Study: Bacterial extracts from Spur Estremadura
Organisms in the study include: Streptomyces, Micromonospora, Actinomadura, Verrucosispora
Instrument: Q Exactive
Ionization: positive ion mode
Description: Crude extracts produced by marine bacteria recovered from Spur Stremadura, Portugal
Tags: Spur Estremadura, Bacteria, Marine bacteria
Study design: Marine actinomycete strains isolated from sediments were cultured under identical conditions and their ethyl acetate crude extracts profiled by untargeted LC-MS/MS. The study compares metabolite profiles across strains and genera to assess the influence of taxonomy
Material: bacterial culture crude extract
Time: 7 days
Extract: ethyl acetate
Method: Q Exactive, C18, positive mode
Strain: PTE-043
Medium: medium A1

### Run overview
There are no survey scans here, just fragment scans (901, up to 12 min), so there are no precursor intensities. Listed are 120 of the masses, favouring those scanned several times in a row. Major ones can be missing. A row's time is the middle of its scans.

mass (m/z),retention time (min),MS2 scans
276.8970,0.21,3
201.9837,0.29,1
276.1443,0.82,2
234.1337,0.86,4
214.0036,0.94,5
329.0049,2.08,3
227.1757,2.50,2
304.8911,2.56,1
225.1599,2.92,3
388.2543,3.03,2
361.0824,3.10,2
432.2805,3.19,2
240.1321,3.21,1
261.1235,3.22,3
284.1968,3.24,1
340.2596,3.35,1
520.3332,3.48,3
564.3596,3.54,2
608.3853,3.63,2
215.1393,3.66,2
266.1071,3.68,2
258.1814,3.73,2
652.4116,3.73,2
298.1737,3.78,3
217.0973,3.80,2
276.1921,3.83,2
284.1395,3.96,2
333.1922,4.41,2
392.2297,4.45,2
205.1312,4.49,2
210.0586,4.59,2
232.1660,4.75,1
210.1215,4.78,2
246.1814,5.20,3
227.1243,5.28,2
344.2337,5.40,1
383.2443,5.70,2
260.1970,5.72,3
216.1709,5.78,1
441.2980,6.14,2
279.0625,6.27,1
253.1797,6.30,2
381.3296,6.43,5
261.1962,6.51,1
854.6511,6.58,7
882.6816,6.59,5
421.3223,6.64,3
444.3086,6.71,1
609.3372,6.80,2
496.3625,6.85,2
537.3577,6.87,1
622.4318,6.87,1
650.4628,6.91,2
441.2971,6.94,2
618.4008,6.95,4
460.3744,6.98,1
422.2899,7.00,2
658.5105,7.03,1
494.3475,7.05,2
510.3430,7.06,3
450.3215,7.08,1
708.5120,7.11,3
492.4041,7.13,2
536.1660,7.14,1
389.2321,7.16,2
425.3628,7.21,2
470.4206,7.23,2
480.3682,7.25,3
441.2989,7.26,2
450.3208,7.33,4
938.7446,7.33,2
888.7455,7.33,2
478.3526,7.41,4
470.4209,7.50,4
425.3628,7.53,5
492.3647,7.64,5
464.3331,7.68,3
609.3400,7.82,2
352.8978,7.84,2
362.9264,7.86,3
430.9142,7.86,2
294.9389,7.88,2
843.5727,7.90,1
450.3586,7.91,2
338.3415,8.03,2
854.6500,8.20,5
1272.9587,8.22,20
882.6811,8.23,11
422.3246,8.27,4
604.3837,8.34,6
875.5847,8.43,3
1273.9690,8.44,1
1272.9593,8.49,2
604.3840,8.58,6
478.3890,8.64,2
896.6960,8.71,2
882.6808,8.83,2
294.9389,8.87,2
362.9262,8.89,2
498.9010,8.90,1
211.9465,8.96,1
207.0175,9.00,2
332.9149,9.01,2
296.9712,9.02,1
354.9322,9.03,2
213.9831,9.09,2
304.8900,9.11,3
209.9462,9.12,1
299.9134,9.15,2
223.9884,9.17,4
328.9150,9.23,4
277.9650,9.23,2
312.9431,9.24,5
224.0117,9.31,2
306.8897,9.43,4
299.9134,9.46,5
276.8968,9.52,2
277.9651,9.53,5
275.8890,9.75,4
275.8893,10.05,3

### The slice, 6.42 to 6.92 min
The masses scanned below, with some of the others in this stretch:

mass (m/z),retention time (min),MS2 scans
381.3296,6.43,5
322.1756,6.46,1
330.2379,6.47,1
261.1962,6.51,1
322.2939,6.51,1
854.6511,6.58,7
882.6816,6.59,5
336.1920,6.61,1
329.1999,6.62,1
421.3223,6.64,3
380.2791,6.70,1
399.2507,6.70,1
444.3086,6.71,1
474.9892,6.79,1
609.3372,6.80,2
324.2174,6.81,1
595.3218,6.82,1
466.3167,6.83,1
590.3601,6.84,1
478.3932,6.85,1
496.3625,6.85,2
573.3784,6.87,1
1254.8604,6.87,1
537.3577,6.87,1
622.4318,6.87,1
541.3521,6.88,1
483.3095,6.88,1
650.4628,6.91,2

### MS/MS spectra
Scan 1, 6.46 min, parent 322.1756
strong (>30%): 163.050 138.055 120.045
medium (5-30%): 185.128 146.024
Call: Ion C16H24N3O4+, likely [M+H]+ of C16H23N3O4; structure open.
Annotated peaks:
- m/z 185.128 C9H17N2O2+ loss of C7H7NO2
- m/z 163.050 C8H7N2O2+ loss of C8H17NO2
- m/z 138.055 C7H8NO2+ loss of C9H16N2O2
- m/z 120.045 C7H6NO+
Possible structures for C16H23N3O4 [M+H]+ (probability):
- 0.13 8-[[4-(carbamoylamino)benzoyl]amino]octanoic acid, NC(=O)Nc1ccc(C(=O)NCCCCCCCC(=O)O)cc1
- 0.04 CC(C)N(C(=O)COC(=O)c1ccc(NC(N)=O)cc1)C(C)C
- 0.83 other

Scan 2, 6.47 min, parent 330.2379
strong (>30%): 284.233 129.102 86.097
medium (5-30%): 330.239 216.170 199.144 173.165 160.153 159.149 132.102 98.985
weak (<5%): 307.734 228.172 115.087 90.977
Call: Tentative composition C16H32N3O4+. Likely class: Carboxylic acids and derivatives.
Annotated peaks:
- m/z 330.239 C16H32N3O4+ precursor
- m/z 284.233 C15H30N3O2+ loss of CH2O2
- m/z 228.172 C11H22N3O2+ loss of C5H10O2
- m/z 216.170 C10H22N3O2+ loss of C6H10O2
- m/z 199.144 C10H19N2O2+ loss of C6H13NO2
- m/z 173.165 C9H21N2O+ loss of C7H11NO3
- m/z 159.149 C8H19N2O+ loss of C8H13NO3
- m/z 132.102 C6H14NO2+ loss of C10H18N2O2
- m/z 129.102 C6H13N2O+
- m/z 115.087 C5H11N2O+
- m/z 86.097 C5H12N+

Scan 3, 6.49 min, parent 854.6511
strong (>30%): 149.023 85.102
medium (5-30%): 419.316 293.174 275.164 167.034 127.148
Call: Ion C52H88NO8+, likely [2M+NH4]+ of C26H42O4; structure open. Likely class: Benzene and substituted derivatives. This ion alone may not settle the call.
Annotated peaks:
- m/z 419.316 C26H43O4+
- m/z 293.174 C17H25O4+
- m/z 275.164 C17H23O3+
- m/z 167.034 C8H7O4+
- m/z 149.023 C8H5O3+
- m/z 127.148 C9H19+
- m/z 85.102 C6H13+

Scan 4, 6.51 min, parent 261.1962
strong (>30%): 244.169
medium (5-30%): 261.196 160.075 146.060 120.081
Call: Composition C16H25N2O+; not identified further.
Annotated peaks:
- m/z 261.196 C16H25N2O+ precursor
- m/z 244.169 C16H22NO+ loss of NH3
- m/z 160.075 C10H10NO+ loss of C6H15N
- m/z 146.060 C9H8NO+ loss of C7H17N
- m/z 120.081 C8H10N+ loss of C8H15NO

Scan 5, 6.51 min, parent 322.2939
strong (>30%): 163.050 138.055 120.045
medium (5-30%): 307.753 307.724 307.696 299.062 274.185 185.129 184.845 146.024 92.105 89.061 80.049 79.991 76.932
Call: Fragments with one fitting formula: 89.061 C4H9O2+, 80.049 C5H6N+.

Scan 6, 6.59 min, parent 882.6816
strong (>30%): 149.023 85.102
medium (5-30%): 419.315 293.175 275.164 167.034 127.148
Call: Fragments with one fitting formula: 127.148 C9H19+, 85.102 C6H13+.

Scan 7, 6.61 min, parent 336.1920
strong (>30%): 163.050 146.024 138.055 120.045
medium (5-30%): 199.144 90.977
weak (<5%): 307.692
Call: Ion C17H26N3O4+, likely [M+H]+ of C17H25N3O4; structure open.
Annotated peaks:
- m/z 199.144 C10H19N2O2+ loss of C7H7NO2
- m/z 163.050 C8H7N2O2+ loss of C9H19NO2
- m/z 138.055 C7H8NO2+ loss of C10H18N2O2
- m/z 120.045 C7H6NO+

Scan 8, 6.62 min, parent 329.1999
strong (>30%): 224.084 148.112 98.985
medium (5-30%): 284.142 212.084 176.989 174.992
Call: Mass differences fit C2H7N to 284.142. Fragments with one fitting formula: 148.112 C10H14N+.

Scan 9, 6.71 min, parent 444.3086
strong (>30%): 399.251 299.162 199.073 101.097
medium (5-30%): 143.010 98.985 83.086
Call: Ion C20H47NO7P+, likely [M+NH4]+ of C20H43O7P; structure open.
Annotated peaks:
- m/z 399.251 C18H40O7P+ loss of C2H7N
- m/z 299.162 C12H28O6P+ loss of C8H19NO
- m/z 199.073 C6H16O5P+
- m/z 143.010 C2H8O5P+
- m/z 101.097 C6H13O+
- m/z 98.985 H4O4P+
- m/z 83.086 C6H11+
Possible structures for C20H43O7P [M+NH4]+ (probability):
- 0.10 CCCCCCOCCOP(=O)(OCCOCCCC)OCCOCCCC (in silico)
- 0.90 other

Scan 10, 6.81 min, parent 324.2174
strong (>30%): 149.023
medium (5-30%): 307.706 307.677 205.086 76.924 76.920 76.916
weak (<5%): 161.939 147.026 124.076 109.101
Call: Composition C18H30NO4+; not identified further. Likely class: Benzene and substituted derivatives.
Annotated peaks:
- m/z 149.023 C8H5O3+
- m/z 109.101 C8H13+

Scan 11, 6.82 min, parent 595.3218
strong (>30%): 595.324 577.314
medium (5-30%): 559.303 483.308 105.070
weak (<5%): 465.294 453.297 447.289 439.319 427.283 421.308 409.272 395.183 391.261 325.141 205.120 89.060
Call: Mass differences fit H2O to 577.314, 2 H2O to 559.303. Ranked ion formulas (unconfirmed): C26H53NaO11P+ 0.66. The first would be C26H53O11P as [M+Na]+. Assuming C26H53NaO11P+: fragment formulas: 577.314 C26H51NaO10P+, 483.308 C23H48O8P+, 465.294 C21H47NaO7P+, 453.297 C22H46O7P+, 447.289 C23H44O6P+, 439.319 C22H48O6P+, 421.308 C22H46O5P+, 395.183 C17H32O8P+, 105.070 C8H9+, 89.060 C4H9O2+.

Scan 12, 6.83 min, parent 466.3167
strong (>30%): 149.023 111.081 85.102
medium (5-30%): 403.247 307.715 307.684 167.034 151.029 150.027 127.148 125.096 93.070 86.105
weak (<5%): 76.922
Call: Ion C26H44NO6+, likely [M+NH4]+ of C26H40O6; structure open.
Annotated peaks:
- m/z 403.247 C24H35O5+
- m/z 167.034 C8H7O4+
- m/z 149.023 C8H5O3+
- m/z 127.148 C9H19+
- m/z 125.096 C8H13O+
- m/z 111.081 C7H11O+
- m/z 93.070 C7H9+
- m/z 85.102 C6H13+

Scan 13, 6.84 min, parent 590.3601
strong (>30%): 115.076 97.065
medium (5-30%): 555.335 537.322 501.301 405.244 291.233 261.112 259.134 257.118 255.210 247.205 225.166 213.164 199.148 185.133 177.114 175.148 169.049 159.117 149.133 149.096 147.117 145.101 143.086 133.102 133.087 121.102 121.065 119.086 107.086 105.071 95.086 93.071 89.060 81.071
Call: Fragments with one fitting formula: 159.117 C12H15+, 149.133 C11H17+, 147.117 C11H15+, 145.101 C11H13+, 143.086 C11H11+, 133.102 C10H13+, 133.087 C6H13O3+, 121.102 C9H13+, 121.065 C8H9O+, 119.086 C9H11+, 115.076 C6H11O2+, 107.086 C8H11+, 105.071 C8H9+, 97.065 C6H9O+, 95.086 C7H11+, 93.071 C7H9+, 89.060 C4H9O2+, 81.071 C6H9+.

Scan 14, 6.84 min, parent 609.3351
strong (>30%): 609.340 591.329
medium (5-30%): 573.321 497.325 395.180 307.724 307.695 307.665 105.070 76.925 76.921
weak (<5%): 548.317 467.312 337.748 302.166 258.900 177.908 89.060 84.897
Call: Fragments with one fitting formula: 105.070 C8H9+, 89.060 C4H9O2+.

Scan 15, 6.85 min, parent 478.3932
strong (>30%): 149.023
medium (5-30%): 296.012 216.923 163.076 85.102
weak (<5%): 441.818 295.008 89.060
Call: Fragments with one fitting formula: 85.102 C6H13+. Ranked ion formulas (unconfirmed): C26H56NO4S+ 0.17.

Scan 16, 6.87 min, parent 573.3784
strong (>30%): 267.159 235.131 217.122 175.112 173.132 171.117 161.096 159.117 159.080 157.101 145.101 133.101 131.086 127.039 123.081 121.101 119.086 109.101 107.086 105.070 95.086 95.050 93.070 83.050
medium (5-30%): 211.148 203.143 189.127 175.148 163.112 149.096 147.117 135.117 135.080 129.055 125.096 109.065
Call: Composition C34H53O7+; not identified further.
Annotated peaks:
- m/z 267.159 C15H23O4+
- m/z 217.122 C14H17O2+
- m/z 211.148 C16H19+
- m/z 203.143 C14H19O+
- m/z 189.127 C13H17O+
- m/z 175.148 C13H19+
- m/z 175.112 C12H15O+
- m/z 173.132 C13H17+
- m/z 171.117 C13H15+
- m/z 163.112 C11H15O+
- m/z 161.096 C11H13O+
- m/z 159.117 C12H15+
- m/z 159.080 C11H11O+
- m/z 157.101 C12H13+
- m/z 149.096 C10H13O+
- m/z 147.117 C11H15+
- m/z 145.101 C11H13+
- m/z 135.117 C10H15+
- m/z 135.080 C9H11O+
- m/z 133.101 C10H13+
- m/z 131.086 C10H11+
- m/z 129.055 C6H9O3+
- m/z 127.039 C6H7O3+
- m/z 125.096 C8H13O+
- m/z 123.081 C8H11O+
- m/z 121.101 C9H13+
- m/z 119.086 C9H11+
- m/z 109.101 C8H13+
- m/z 109.065 C7H9O+
- m/z 107.086 C8H11+
- m/z 105.070 C8H9+
- m/z 95.086 C7H11+
- m/z 95.050 C6H7O+
- m/z 93.070 C7H9+
- m/z 83.050 C5H7O+

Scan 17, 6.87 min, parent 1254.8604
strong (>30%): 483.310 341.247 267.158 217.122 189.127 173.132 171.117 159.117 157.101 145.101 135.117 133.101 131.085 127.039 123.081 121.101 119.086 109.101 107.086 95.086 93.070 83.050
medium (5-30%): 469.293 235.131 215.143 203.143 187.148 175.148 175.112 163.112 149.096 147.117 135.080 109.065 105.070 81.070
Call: Fragments with one fitting formula: 173.132 C13H17+, 171.117 C13H15+, 163.112 C11H15O+, 159.117 C12H15+, 157.101 C12H13+, 147.117 C11H15+, 145.101 C11H13+, 135.117 C10H15+, 133.101 C10H13+, 131.085 C10H11+, 127.039 C6H7O3+, 123.081 C8H11O+, 121.101 C9H13+, 119.086 C9H11+, 109.101 C8H13+, 109.065 C7H9O+, 107.086 C8H11+, 105.070 C8H9+, 95.086 C7H11+, 93.070 C7H9+, 83.050 C5H7O+, 81.070 C6H9+.

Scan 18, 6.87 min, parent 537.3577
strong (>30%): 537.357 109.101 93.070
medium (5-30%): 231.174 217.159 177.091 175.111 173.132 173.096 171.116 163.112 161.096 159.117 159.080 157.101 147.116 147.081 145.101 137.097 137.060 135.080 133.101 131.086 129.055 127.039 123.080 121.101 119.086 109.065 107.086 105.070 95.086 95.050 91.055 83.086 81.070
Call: Tentative composition C34H49O5+.
Annotated peaks:
- m/z 537.357 C34H49O5+ precursor
- m/z 231.174 C16H23O+
- m/z 217.159 C15H21O+
- m/z 177.091 C11H13O2+
- m/z 175.111 C12H15O+
- m/z 173.132 C13H17+
- m/z 173.096 C12H13O+
- m/z 171.116 C13H15+
- m/z 163.112 C11H15O+
- m/z 161.096 C11H13O+
- m/z 159.117 C12H15+
- m/z 159.080 C11H11O+
- m/z 157.101 C12H13+
- m/z 147.116 C11H15+
- m/z 147.081 C10H11O+
- m/z 145.101 C11H13+
- m/z 137.097 C9H13O+
- m/z 137.060 C8H9O2+
- m/z 135.080 C9H11O+
- m/z 133.101 C10H13+
- m/z 131.086 C10H11+
- m/z 129.055 C6H9O3+
- m/z 127.039 C6H7O3+
- m/z 123.080 C8H11O+
- m/z 121.101 C9H13+
- m/z 119.086 C9H11+
- m/z 109.101 C8H13+
- m/z 109.065 C7H9O+
- m/z 107.086 C8H11+
- m/z 105.070 C8H9+
- m/z 95.086 C7H11+
- m/z 95.050 C6H7O+
- m/z 93.070 C7H9+
- m/z 91.055 C7H7+
- m/z 83.086 C6H11+
- m/z 81.070 C6H9+

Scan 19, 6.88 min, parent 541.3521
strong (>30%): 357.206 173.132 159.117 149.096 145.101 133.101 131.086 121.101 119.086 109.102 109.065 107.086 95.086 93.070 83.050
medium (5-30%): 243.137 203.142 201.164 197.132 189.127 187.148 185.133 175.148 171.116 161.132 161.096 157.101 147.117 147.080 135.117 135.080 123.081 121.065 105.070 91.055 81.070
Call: Ion C33H49O6+, likely [M+H]+ of C33H48O6; structure open.
Annotated peaks:
- m/z 357.206 C22H29O4+ loss of C11H20O2
- m/z 203.142 C14H19O+
- m/z 201.164 C15H21+
- m/z 197.132 C15H17+
- m/z 189.127 C13H17O+
- m/z 187.148 C14H19+
- m/z 185.133 C14H17+
- m/z 175.148 C13H19+
- m/z 173.132 C13H17+
- m/z 171.116 C13H15+
- m/z 161.132 C12H17+
- m/z 161.096 C11H13O+
- m/z 159.117 C12H15+
- m/z 157.101 C12H13+
- m/z 149.096 C10H13O+
- m/z 147.117 C11H15+
- m/z 147.080 C10H11O+
- m/z 145.101 C11H13+
- m/z 135.117 C10H15+
- m/z 135.080 C9H11O+
- m/z 133.101 C10H13+
- m/z 131.086 C10H11+
- m/z 123.081 C8H11O+
- m/z 121.101 C9H13+
- m/z 121.065 C8H9O+
- m/z 119.086 C9H11+
- m/z 109.102 C8H13+
- m/z 109.065 C7H9O+
- m/z 107.086 C8H11+
- m/z 105.070 C8H9+
- m/z 95.086 C7H11+
- m/z 93.070 C7H9+
- m/z 91.055 C7H7+
- m/z 83.050 C5H7O+
- m/z 81.070 C6H9+
Possible structures for C33H48O6 [M+H]+ (probability):
- 0.19 Leptomycin, CCC(C=CC1OC(=O)C=CC1C)=CC(C)CC=CC(C)=CC(C)C(=O)C(C)C(O)C(C)CC(C)=CC(=O)O
- 0.81 other

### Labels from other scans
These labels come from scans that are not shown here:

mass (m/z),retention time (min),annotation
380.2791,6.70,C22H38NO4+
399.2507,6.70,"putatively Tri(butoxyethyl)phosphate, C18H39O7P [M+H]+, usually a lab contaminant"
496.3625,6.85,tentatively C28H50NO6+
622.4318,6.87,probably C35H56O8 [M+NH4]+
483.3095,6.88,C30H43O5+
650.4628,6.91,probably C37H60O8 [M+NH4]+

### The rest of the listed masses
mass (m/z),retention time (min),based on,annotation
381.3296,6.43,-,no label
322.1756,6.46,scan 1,probably C16H23N3O4 [M+H]+
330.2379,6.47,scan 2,tentatively C16H32N3O4+
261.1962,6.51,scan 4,C16H25N2O+
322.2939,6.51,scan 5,no label
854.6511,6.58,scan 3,probably C26H42O4 [2M+NH4]+
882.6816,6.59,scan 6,no label
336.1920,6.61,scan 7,probably C17H25N3O4 [M+H]+
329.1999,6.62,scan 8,no label
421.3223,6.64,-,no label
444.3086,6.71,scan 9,probably C20H43O7P [M+NH4]+
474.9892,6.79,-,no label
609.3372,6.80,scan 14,no label
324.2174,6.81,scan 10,C18H30NO4+
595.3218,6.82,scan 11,no label
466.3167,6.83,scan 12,probably C26H40O6 [M+NH4]+
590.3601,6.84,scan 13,no label
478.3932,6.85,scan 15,no label
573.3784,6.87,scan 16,C34H53O7+
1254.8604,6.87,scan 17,no label
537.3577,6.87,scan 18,tentatively C34H49O5+
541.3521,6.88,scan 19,probably C33H48O6 [M+H]+